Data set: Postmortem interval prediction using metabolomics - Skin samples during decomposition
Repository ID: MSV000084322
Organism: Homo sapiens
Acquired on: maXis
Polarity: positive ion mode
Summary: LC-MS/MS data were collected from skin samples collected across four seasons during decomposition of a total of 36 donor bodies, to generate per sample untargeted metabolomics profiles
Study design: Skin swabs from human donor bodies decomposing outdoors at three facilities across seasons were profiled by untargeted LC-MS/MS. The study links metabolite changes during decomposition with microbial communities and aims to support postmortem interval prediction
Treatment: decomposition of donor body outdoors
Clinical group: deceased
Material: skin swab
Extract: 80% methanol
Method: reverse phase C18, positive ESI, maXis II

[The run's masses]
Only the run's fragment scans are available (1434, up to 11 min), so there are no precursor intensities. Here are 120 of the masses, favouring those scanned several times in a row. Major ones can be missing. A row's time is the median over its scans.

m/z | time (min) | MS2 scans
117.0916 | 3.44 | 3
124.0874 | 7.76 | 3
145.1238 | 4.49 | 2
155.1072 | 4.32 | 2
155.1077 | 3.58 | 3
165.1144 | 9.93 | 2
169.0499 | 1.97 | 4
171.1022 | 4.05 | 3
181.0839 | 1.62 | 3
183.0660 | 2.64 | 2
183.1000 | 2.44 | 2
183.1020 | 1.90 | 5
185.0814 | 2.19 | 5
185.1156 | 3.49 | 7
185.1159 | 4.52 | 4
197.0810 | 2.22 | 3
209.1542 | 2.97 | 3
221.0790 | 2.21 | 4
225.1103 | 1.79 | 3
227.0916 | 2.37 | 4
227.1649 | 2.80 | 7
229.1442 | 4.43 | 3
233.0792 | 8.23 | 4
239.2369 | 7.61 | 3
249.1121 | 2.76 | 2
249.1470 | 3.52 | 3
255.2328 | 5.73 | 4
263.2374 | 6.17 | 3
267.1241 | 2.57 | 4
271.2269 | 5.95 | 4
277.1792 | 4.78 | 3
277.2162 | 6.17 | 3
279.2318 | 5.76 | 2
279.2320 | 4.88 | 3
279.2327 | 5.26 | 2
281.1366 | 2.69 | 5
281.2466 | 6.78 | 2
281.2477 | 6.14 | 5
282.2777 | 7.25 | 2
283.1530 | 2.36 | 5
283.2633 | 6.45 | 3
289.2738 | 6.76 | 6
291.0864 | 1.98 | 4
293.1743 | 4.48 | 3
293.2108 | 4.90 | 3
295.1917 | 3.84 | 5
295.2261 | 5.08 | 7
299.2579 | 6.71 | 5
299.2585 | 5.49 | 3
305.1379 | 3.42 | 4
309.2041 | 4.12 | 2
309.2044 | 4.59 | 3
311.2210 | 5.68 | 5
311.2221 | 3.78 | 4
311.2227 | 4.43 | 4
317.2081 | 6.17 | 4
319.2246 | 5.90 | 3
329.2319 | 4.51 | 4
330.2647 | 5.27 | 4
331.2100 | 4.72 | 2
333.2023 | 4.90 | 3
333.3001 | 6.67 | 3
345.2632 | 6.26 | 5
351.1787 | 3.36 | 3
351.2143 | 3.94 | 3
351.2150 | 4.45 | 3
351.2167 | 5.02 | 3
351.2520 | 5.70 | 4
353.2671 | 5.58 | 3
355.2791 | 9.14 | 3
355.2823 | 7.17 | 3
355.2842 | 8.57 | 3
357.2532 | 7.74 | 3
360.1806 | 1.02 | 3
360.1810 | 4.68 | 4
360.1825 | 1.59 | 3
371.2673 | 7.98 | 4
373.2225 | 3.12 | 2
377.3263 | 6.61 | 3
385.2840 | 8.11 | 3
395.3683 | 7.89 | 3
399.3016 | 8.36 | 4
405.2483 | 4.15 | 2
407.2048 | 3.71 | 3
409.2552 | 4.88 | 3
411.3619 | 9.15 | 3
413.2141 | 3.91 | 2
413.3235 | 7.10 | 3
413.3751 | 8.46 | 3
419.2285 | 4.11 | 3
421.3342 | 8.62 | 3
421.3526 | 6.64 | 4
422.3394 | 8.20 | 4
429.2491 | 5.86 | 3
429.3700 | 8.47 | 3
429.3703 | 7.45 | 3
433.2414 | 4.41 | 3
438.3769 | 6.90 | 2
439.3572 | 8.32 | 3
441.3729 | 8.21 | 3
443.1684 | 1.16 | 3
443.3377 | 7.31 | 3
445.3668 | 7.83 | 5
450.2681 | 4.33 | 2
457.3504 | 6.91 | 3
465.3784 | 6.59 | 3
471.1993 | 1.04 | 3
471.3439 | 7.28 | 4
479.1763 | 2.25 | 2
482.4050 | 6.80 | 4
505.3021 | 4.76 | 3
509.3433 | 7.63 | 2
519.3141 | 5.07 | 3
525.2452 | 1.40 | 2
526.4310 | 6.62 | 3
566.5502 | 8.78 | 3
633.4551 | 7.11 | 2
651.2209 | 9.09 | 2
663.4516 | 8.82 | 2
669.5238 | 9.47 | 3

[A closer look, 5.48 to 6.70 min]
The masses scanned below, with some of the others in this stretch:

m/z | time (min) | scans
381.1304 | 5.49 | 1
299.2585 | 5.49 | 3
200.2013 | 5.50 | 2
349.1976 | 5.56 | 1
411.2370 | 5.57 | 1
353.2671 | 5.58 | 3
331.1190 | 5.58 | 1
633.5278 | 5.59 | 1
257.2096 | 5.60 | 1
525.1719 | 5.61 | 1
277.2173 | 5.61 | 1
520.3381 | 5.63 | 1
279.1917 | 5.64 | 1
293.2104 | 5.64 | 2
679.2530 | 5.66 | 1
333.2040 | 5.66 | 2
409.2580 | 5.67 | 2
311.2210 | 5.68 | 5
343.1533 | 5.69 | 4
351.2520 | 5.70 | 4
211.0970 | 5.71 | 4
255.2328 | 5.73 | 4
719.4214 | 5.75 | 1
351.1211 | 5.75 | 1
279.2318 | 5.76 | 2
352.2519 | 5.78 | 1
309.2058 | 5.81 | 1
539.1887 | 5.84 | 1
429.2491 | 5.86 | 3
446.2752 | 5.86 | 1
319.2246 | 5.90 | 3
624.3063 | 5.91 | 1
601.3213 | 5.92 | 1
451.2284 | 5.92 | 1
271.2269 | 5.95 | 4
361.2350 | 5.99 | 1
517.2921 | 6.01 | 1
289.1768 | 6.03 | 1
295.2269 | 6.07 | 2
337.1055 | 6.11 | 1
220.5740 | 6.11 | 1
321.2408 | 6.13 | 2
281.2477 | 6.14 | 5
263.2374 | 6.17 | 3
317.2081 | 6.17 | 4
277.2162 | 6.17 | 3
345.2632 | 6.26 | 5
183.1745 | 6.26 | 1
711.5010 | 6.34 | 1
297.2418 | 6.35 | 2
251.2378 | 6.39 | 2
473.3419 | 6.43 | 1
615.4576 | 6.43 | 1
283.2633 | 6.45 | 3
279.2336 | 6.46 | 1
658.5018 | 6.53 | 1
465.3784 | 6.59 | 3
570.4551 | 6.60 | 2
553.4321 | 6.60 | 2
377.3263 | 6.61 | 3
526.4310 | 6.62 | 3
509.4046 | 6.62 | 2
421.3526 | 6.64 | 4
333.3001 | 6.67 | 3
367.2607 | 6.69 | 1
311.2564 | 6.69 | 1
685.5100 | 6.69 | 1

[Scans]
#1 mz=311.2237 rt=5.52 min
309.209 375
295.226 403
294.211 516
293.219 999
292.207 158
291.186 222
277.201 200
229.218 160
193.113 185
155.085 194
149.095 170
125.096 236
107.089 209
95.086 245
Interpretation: Ion formula C18H31O4+; adduct and structure open. A better scan would help confirm this. Much of the strong signal is not assigned to this ion.

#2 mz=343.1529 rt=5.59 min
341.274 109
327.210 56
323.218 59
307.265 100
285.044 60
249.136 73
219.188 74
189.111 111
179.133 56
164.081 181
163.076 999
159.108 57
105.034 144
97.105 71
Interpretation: Likely Di(propylene glycol) dibenzoate, CC(COCC(C)OC(=O)c1ccccc1)OC(=O)c1ccccc1 or a close isomer (C20H22O5, [M+H]+).
Ranked candidates for C20H22O5 [M+H]+: Di(propylene glycol) dibenzoate, CC(COCC(C)OC(=O)c1ccccc1)OC(=O)c1ccccc1, p=0.43; other, p=0.57
Fragment ions: 105.034: C7H5O+; 163.076: C10H11O2+; 189.111: C9H17O4+

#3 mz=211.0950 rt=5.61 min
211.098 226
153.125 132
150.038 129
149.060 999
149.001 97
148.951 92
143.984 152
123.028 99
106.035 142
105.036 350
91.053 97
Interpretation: [M+H]+ of C11H14O4, probably 2-(2-Hydroxyethoxy)ethyl benzoate, O=C(OCCOCCO)c1ccccc1. A better scan would help confirm this.
Ranked candidates for C11H14O4 [M+H]+: 2-(2-Hydroxyethoxy)ethyl benzoate, O=C(OCCOCCO)c1ccccc1, p=0.76; other, p=0.24
Fragment ions: 91.053: C7H7+; 149.060: C9H9O2+ (piece *CCOC(=O)c1ccccc1); 211.098: precursor

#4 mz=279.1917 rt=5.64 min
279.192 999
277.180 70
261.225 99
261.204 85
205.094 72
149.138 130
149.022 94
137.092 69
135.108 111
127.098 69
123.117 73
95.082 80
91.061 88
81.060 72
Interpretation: Low-mass fragments fit 149.138 C5H17N4O+.

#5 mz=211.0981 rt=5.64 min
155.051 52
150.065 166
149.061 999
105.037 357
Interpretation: [M+H]+ of C11H14O4, probably 2-(2-Hydroxyethoxy)ethyl benzoate, O=C(OCCOCCO)c1ccccc1.
Ranked candidates for C11H14O4 [M+H]+: 2-(2-Hydroxyethoxy)ethyl benzoate, O=C(OCCOCCO)c1ccccc1, p=0.76; other, p=0.24
Fragment ions: 149.061: C9H9O2+ (piece *CCOC(=O)c1ccccc1)

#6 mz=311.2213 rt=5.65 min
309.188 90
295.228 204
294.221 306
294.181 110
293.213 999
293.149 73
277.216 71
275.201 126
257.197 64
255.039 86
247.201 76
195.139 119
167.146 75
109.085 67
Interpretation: Ion C18H31O4+, likely [M+H]+ of C18H30O4; structure open.
Fragment ions: 195.139: C12H19O2+; 275.201: C18H27O2+ (2 H2O lost); 293.213: C18H29O3+ (H2O lost)

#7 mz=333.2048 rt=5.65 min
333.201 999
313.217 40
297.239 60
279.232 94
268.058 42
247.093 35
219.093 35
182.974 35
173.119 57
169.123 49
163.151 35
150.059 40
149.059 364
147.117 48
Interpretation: Comes out with scan 6, and together they fit one molecule, C18H30O4, as [M+H]+ there and [M+Na]+ here. So this ion is probably C18H30NaO4+.
Fragment ions: 147.117: C11H15+; 149.059: C9H9O2+; 169.123: C10H17O2+; 173.119: C9H17O3+; 247.093: C12H16NaO4+ (C6H14 lost); 333.201: precursor

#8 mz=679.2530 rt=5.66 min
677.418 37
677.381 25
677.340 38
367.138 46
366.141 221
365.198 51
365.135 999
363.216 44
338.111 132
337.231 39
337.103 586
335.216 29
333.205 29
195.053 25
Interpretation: Ion C38H40NaO10+, likely [2M+Na]+ of C19H20O5; structure open. Another ion of the same compound would help confirm this.
Fragment ions: 365.198: C20H29O6+

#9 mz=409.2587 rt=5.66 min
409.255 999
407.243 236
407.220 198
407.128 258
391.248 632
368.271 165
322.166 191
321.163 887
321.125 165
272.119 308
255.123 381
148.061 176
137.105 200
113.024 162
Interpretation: Best ion formula, uncertain: C23H37O6+. Another ion of the same compound would help confirm this. Much of the strong signal is not assigned to this ion.

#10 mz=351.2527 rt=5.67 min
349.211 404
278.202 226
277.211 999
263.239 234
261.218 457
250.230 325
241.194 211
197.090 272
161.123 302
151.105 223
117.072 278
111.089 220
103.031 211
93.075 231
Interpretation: Best ion formula, uncertain: C21H35O4+. A better scan would help confirm this. Much of the strong signal is not assigned to this ion.

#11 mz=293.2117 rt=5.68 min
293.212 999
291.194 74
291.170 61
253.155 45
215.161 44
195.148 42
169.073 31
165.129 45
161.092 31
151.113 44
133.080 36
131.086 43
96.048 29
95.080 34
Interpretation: Best ion formula, uncertain: C18H29O3+. A better scan would help confirm this.

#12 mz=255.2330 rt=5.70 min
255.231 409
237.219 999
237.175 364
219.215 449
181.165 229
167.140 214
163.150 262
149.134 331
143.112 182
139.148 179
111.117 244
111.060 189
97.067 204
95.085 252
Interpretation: Best ion formula, uncertain: C16H31O2+. Much of the strong signal is not assigned to this ion.

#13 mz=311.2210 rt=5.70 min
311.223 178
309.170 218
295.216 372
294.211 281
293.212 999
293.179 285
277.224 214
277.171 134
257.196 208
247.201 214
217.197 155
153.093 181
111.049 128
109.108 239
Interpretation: Best ion formula, uncertain: C18H31O4+. Much of the strong signal is not assigned to this ion.

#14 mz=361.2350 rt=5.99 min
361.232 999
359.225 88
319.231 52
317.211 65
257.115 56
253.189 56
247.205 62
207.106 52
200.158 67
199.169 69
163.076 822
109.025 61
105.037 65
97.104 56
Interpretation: Candidate ion formulas, none certain: C22H33O4+ 0.84. If C22H33O4+: fragment formulas: 319.231 C20H31O3+, 317.211 C20H29O3+, 247.205 C17H27O+, 199.169 C12H23O2+, 163.076 C10H11O2+.

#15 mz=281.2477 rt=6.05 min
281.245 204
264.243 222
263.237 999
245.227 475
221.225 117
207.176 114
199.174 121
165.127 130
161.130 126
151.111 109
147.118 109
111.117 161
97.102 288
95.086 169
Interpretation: Ion formula C18H33O2+; adduct and structure open.
Fragment ions: 95.086: C7H11+; 97.102: C7H13+; 111.117: C8H15+; 147.118: C11H15+; 151.111: C10H15O+; 165.127: C11H17O+; 207.176: C14H23O+ (C4H10O lost); 221.225: C16H29+ (C2H4O2 lost); 245.227: C18H29+ (2 H2O lost); 263.237: C18H31O+ (H2O lost); 281.245: precursor

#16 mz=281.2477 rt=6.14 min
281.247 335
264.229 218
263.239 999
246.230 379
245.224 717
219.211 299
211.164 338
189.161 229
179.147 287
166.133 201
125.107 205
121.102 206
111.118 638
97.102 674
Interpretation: Ion formula C18H33O2+; adduct and structure open. Class: Fatty Acyls.
Fragment ions: 97.102: C7H13+; 111.118: C8H15+; 121.102: C9H13+; 219.211: C16H27+ (C2H6O2 lost); 245.224: C18H29+ (2 H2O lost); 263.239: C18H31O+ (H2O lost); 281.247: precursor

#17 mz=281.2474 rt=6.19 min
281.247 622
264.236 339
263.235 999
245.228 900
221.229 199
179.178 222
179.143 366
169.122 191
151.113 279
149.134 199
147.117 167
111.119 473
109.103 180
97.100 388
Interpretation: Ion formula C18H33O2+; adduct and structure open.
Fragment ions: 97.100: C7H13+; 109.103: C8H13+; 111.119: C8H15+; 147.117: C11H15+; 149.134: C11H17+; 151.113: C10H15O+; 169.122: C10H17O2+; 179.143: C12H19O+; 179.178: C13H23+; 245.228: C18H29+ (2 H2O lost); 263.235: C18H31O+ (H2O lost); 281.247: precursor

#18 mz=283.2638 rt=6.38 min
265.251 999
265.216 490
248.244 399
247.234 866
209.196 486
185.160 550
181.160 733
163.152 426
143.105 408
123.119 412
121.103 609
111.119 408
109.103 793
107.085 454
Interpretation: Tentatively the lipid FA 18:1 (C18H34O2, [M+H]+). Much of the strong signal is not assigned to this ion.

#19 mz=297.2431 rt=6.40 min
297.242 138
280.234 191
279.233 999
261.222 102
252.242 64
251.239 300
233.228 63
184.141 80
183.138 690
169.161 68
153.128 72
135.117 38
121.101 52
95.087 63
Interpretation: Ion formula C18H33O3+; adduct and structure open.
Fragment ions: 95.087: C7H11+; 121.101: C9H13+; 153.128: C10H17O+; 183.138: C11H19O2+; 233.228: C17H29+ (CH2O2 + H2O lost); 251.239: C17H31O+ (CH2O2 lost); 261.222: C18H29O+ (2 H2O lost); 279.233: C18H31O2+ (H2O lost); 297.242: precursor

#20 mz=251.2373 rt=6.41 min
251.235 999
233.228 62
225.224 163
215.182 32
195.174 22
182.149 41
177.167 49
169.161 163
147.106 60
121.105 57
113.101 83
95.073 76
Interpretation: Best ion formula, uncertain: C17H31O+. A better scan would help confirm this.

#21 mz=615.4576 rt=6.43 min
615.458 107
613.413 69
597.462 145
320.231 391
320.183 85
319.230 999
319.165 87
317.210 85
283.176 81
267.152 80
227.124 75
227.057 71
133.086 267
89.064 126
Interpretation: Best ion formula, uncertain: C36H64NaO6+. A better scan would help confirm this.
Fragment ions: 227.057: C10H11O6+; 227.124: C10H20NaO4+; 319.230: C20H31O3+; 615.458: precursor

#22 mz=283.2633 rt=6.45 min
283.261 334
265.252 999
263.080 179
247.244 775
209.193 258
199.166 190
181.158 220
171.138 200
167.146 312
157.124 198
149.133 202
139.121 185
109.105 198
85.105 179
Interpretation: Ion formula C18H35O2+; adduct and structure open. Much of the strong signal is not assigned to this ion.

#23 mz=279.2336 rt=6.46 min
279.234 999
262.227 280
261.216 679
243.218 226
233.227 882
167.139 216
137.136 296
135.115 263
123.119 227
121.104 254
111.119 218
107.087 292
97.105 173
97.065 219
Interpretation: Best ion formula, uncertain: C18H31O2+. Much of the strong signal is not assigned to this ion.

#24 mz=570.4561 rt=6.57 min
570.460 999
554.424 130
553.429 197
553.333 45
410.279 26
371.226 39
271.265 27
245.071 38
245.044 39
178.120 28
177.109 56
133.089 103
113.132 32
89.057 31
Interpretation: Best ion formula, uncertain: C29H64NO9+. Another ion of the same compound would help confirm this.
Fragment ions: 113.132: C8H17+; 271.265: C17H35O2+; 371.226: C16H35O9+; 553.429: C29H61O9+ (NH3 lost); 554.424: C28H60NO9+ (CH4 lost); 570.460: precursor

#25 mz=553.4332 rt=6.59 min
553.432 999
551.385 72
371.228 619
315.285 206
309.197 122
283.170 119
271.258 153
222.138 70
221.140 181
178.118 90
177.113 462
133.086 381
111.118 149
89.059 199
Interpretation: Best ion formula, uncertain: C29H61O9+. A better scan would help confirm this.
Ranked candidates for C29H60O9 [M+H]+: CCCCCCCCCCCCCOCCOCCOCCOCCOCCOCCOCCOCCO, p=0.10; CC(C)CCCCCCCCCCOCCOCCOCCOCCOCCOCCOCCOCCO, p=0.06; CCCCCCCCCCCC(C)OCCOCCOCCOCCOCCOCCOCCOCCO, p=0.03; other, p=0.81
Fragment ions: 89.059: C4H9O2+; 111.118: C8H15+; 133.086: C6H13O3+; 177.113: C8H17O4+; 221.140: C10H21O5+; 371.228: C16H35O9+; 553.432: precursor

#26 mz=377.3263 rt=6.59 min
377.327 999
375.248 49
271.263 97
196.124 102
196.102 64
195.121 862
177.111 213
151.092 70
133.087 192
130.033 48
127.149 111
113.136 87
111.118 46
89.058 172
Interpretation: Ion C21H45O5+, likely [M+H]+ of C21H44O5; structure open.
Ranked candidates for C21H44O5 [M+H]+: 2-[2-[2-(2-tridecoxyethoxy)ethoxy]ethoxy]ethanol, CCCCCCCCCCCCCOCCOCCOCCOCCO, p=0.38; 2-[2-[2-(2-tridecan-5-yloxyethoxy)ethoxy]ethoxy]ethanol, CCCCCCCCC(CCCC)OCCOCCOCCOCCO, p=0.06; 2-[2-[2-(2-tridecan-6-yloxyethoxy)ethoxy]ethoxy]ethanol, CCCCCCCC(CCCCC)OCCOCCOCCOCCO, p=0.05; 1-[2-[2-[2-(2-pentoxyethoxy)ethoxy]ethoxy]ethoxy]octane, CCCCCCCCOCCOCCOCCOCCOCCCCC, p=0.05; 2-[2-[2-(2-tridecan-7-yloxyethoxy)ethoxy]ethoxy]ethanol, CCCCCCC(CCCCCC)OCCOCCOCCOCCO, p=0.05; other, p=0.41
Fragment ions: 111.118: C8H15+; 127.149: C9H19+; 195.121: C8H19O5+; 271.263: C17H35O2+; 377.327: precursor

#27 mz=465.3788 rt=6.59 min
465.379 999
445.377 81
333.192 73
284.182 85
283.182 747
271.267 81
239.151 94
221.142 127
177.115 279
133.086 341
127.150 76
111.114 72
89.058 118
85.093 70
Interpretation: Best ion formula, uncertain: C25H53O7+. A better scan would help confirm this.

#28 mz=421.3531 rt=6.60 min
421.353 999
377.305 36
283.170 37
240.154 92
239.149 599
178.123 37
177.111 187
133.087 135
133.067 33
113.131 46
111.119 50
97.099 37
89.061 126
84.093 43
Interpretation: Ion C23H49O6+, likely [M+H]+ of C23H48O6; structure open. A better scan would help confirm this.
Fragment ions: 113.131: C8H17+; 133.067: C9H9O+; 239.149: C10H23O6+; 421.353: precursor

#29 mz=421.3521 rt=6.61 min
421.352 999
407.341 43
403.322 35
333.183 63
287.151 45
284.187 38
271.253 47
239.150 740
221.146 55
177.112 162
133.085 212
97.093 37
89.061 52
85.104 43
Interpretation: Best ion formula, uncertain: C23H49O6+.
Ranked candidates for C23H48O6 [M+H]+: 2-[2-[2-[2-(2-tridecoxyethoxy)ethoxy]ethoxy]ethoxy]ethanol, CCCCCCCCCCCCCOCCOCCOCCOCCOCCO, p=0.08; CCCCCCCCCC(CCC)OCCOCCOCCOCCOCCO, p=0.03; other, p=0.89
Fragment ions: 239.150: C10H23O6+; 407.341: C22H47O6+ (CH2 lost); 421.352: precursor

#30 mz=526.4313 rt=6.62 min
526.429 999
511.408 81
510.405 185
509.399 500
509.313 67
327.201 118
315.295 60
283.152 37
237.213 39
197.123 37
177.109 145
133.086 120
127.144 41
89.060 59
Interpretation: Best ion formula, uncertain: C27H60NO8+. A better scan would help confirm this.

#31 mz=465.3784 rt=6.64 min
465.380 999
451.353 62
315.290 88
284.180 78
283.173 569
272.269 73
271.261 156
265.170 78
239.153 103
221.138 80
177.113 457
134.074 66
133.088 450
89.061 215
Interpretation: Ion C25H53O7+, likely [M+H]+ of C25H52O7; structure open.
Ranked candidates for C25H52O7 [M+H]+: CCCCCCCCCCCCCOCCOCCOCCOCCOCCOCCO, p=0.34; CC(C)CCCCCCCCCCOCCOCCOCCOCCOCCOCCO, p=0.13; other, p=0.53
Fragment ions: 271.261: C17H35O2+; 283.173: C12H27O7+; 315.290: C19H39O3+; 465.380: precursor

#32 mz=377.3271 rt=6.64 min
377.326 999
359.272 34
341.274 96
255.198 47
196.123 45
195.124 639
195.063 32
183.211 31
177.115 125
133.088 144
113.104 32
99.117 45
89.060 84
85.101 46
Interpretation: Ion C21H45O5+, likely [M+H]+ of C21H44O5; structure open. A better scan would help confirm this.
Ranked candidates for C21H44O5 [M+H]+: 2-[2-[2-(2-tridecoxyethoxy)ethoxy]ethoxy]ethanol, CCCCCCCCCCCCCOCCOCCOCCOCCO, p=0.31; 2-[2-[2-(2-tridecan-6-yloxyethoxy)ethoxy]ethoxy]ethanol, CCCCCCCC(CCCCC)OCCOCCOCCOCCO, p=0.05; 2-[2-[2-(2-tridecan-5-yloxyethoxy)ethoxy]ethoxy]ethanol, CCCCCCCCC(CCCC)OCCOCCOCCOCCO, p=0.04; 1-[2-[2-[2-(2-pentoxyethoxy)ethoxy]ethoxy]ethoxy]octane, CCCCCCCCOCCOCCOCCOCCOCCCCC, p=0.03; 1-[2-[2-[2-(2-hexoxyethoxy)ethoxy]ethoxy]ethoxy]heptane, CCCCCCCOCCOCCOCCOCCOCCCCCC, p=0.03; other, p=0.54
Fragment ions: 85.101: C6H13+; 99.117: C7H15+; 183.211: C13H27+; 195.124: C8H19O5+; 377.326: precursor

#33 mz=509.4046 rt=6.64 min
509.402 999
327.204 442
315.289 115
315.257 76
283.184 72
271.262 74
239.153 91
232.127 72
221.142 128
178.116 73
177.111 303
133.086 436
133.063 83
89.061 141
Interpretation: Best ion formula, uncertain: C27H57O8+.
Ranked candidates for C27H56O8 [M+H]+: CCCCCCCOCCOCCOCCOCCOCCOCCOCCOCCCCCC, p=0.14; CCCCCCCCOCCOCCOCCOCCOCCOCCOCCOCCCCC, p=0.08; CCCCCCCCCCOCCOCCOCCOCCOCCOCCOCCOC(C)C, p=0.06; CCCCCCCCCCCCC(COCCOCCOCCOCCOCCOCCO)OC, p=0.05; CCCCCCCCCCCCCOCCOCCOCCOCCOCCOCCOCCO, p=0.05; other, p=0.62
Fragment ions: 271.262: C17H35O2+; 315.289: C19H39O3+; 327.204: C14H31O8+; 509.402: precursor

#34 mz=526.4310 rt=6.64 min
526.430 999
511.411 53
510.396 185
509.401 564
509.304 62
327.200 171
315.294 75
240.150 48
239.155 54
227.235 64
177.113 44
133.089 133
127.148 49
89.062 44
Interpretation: Best ion formula, uncertain: C27H60NO8+. A better scan would help confirm this.
Fragment ions: 127.148: C9H19+; 227.235: C15H31O+; 327.200: C14H31O8+; 509.401: C27H57O8+ (NH3 lost); 510.396: C26H56NO8+ (CH4 lost); 526.430: precursor

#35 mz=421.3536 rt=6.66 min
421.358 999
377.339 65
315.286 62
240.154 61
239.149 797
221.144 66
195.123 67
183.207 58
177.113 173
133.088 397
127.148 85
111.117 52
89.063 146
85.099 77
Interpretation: Ion C23H49O6+, likely [M+H]+ of C23H48O6; structure open. Class: Organooxygen compounds.
Ranked candidates for C23H48O6 [M+H]+: 2-[2-[2-[2-(2-tridecoxyethoxy)ethoxy]ethoxy]ethoxy]ethanol, CCCCCCCCCCCCCOCCOCCOCCOCCOCCO, p=0.46; CC(C)CC(C)CC(C)CC(C)COCCOCCOCCOCCOCCO, p=0.04; CC(C)CC(C)CCCC(C)CCOCCOCCOCCOCCOCCO, p=0.03; other, p=0.47
Fragment ions: 111.117: C8H15+; 127.148: C9H19+; 195.123: C8H19O5+; 239.149: C10H23O6+; 315.286: C19H39O3+; 421.358: precursor

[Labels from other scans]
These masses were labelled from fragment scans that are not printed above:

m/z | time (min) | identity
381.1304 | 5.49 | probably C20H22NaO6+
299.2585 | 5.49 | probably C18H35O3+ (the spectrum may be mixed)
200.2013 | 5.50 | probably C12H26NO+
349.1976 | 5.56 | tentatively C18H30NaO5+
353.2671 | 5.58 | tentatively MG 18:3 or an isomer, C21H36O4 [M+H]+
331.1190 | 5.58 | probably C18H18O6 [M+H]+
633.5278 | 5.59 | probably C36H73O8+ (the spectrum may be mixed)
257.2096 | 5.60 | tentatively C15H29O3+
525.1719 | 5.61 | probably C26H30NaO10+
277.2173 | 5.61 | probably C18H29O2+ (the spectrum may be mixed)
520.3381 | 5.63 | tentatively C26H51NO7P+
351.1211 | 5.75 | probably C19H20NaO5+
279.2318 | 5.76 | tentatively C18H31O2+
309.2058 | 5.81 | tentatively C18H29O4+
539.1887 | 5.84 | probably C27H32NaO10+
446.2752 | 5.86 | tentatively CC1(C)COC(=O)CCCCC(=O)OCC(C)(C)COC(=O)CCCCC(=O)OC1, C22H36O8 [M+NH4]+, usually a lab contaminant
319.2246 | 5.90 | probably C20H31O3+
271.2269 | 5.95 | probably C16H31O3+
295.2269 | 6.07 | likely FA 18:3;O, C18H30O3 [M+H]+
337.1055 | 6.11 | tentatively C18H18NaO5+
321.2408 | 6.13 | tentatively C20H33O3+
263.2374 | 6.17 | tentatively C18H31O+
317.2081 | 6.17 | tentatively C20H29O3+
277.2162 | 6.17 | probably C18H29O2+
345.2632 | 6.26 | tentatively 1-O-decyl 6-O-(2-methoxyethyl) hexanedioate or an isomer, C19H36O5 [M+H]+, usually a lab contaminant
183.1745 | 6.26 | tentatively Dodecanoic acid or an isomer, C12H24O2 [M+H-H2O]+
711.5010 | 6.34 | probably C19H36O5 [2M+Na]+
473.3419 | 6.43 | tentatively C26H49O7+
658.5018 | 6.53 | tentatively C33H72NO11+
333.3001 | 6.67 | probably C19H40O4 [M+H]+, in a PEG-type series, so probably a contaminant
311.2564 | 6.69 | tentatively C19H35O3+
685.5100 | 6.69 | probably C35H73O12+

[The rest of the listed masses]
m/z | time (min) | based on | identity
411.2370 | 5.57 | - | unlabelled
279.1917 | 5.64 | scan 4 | unlabelled
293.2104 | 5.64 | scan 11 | tentatively C18H29O3+
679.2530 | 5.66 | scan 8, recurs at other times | probably C19H20O5 [2M+Na]+ (perhaps background, or a peak's tail)
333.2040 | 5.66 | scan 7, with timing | probably [M+Na]+ of the molecule that gives 311.2210 (C18H30O4)
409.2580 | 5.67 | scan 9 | tentatively C23H37O6+ (the spectrum may be mixed)
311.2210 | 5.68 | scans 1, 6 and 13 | probably C18H30O4 [M+H]+
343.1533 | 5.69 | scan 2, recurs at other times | likely Di(propylene glycol) dibenzoate or an isomer, C20H22O5 [M+H]+, usually a lab contaminant (perhaps background, or a peak's tail)
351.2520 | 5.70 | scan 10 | tentatively C21H35O4+ (the spectrum may be mixed)
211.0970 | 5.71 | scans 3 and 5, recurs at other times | likely 2-(2-Hydroxyethoxy)ethyl benzoate, C11H14O4 [M+H]+, usually a lab contaminant (perhaps background, or a peak's tail)
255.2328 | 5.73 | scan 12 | tentatively C16H31O2+ (the spectrum may be mixed)
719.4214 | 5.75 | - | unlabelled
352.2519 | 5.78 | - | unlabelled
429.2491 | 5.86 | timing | probably [M+H]+ of the molecule that gives 446.2752 (C22H36O8), usually a lab contaminant
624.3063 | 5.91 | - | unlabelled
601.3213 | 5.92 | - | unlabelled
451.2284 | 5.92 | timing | probably [M+Na]+ of the molecule that gives 446.2752 (C22H36O8), usually a lab contaminant
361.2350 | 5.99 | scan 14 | unlabelled
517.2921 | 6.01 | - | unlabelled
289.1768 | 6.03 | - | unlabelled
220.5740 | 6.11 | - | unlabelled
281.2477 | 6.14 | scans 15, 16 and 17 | C18H33O2+
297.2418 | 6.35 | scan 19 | C18H33O3+
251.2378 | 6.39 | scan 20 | tentatively C17H31O+
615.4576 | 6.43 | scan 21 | tentatively C36H64NaO6+
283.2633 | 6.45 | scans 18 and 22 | tentatively FA 18:1, C18H34O2 [M+H]+ (the spectrum may be mixed)
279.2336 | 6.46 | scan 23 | tentatively C18H31O2+ (the spectrum may be mixed)
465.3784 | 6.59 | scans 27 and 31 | probably C25H52O7 [M+H]+, in a PEG-type series, so probably a contaminant
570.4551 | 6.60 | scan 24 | tentatively C29H64NO9+, in a PEG-type series, so probably a contaminant
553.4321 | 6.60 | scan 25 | tentatively C29H61O9+, in a PEG-type series, so probably a contaminant
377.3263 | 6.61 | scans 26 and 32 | probably C21H44O5 [M+H]+, in a PEG-type series, so probably a contaminant
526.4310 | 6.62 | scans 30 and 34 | tentatively C27H60NO8+, in a PEG-type series, so probably a contaminant
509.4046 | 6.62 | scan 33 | tentatively C27H57O8+, in a PEG-type series, so probably a contaminant
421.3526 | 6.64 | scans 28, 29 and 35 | probably C23H48O6 [M+H]+, in a PEG-type series, so probably a contaminant
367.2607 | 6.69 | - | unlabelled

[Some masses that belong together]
- At 5.68 min, 2 masses probably come from one molecule, C18H30O4: 311.2210 [M+H]+ and 333.2040 [M+Na]+.
- At 5.86 min, 3 masses probably come from one molecule, tentatively CC1(C)COC(=O)CCCCC(=O)OCC(C)(C)COC(=O)CCCCC(=O)OC1 (C22H36O8), usually a lab contaminant: 446.2752 [M+NH4]+, 429.2491 [M+H]+ and 451.2284 [M+Na]+.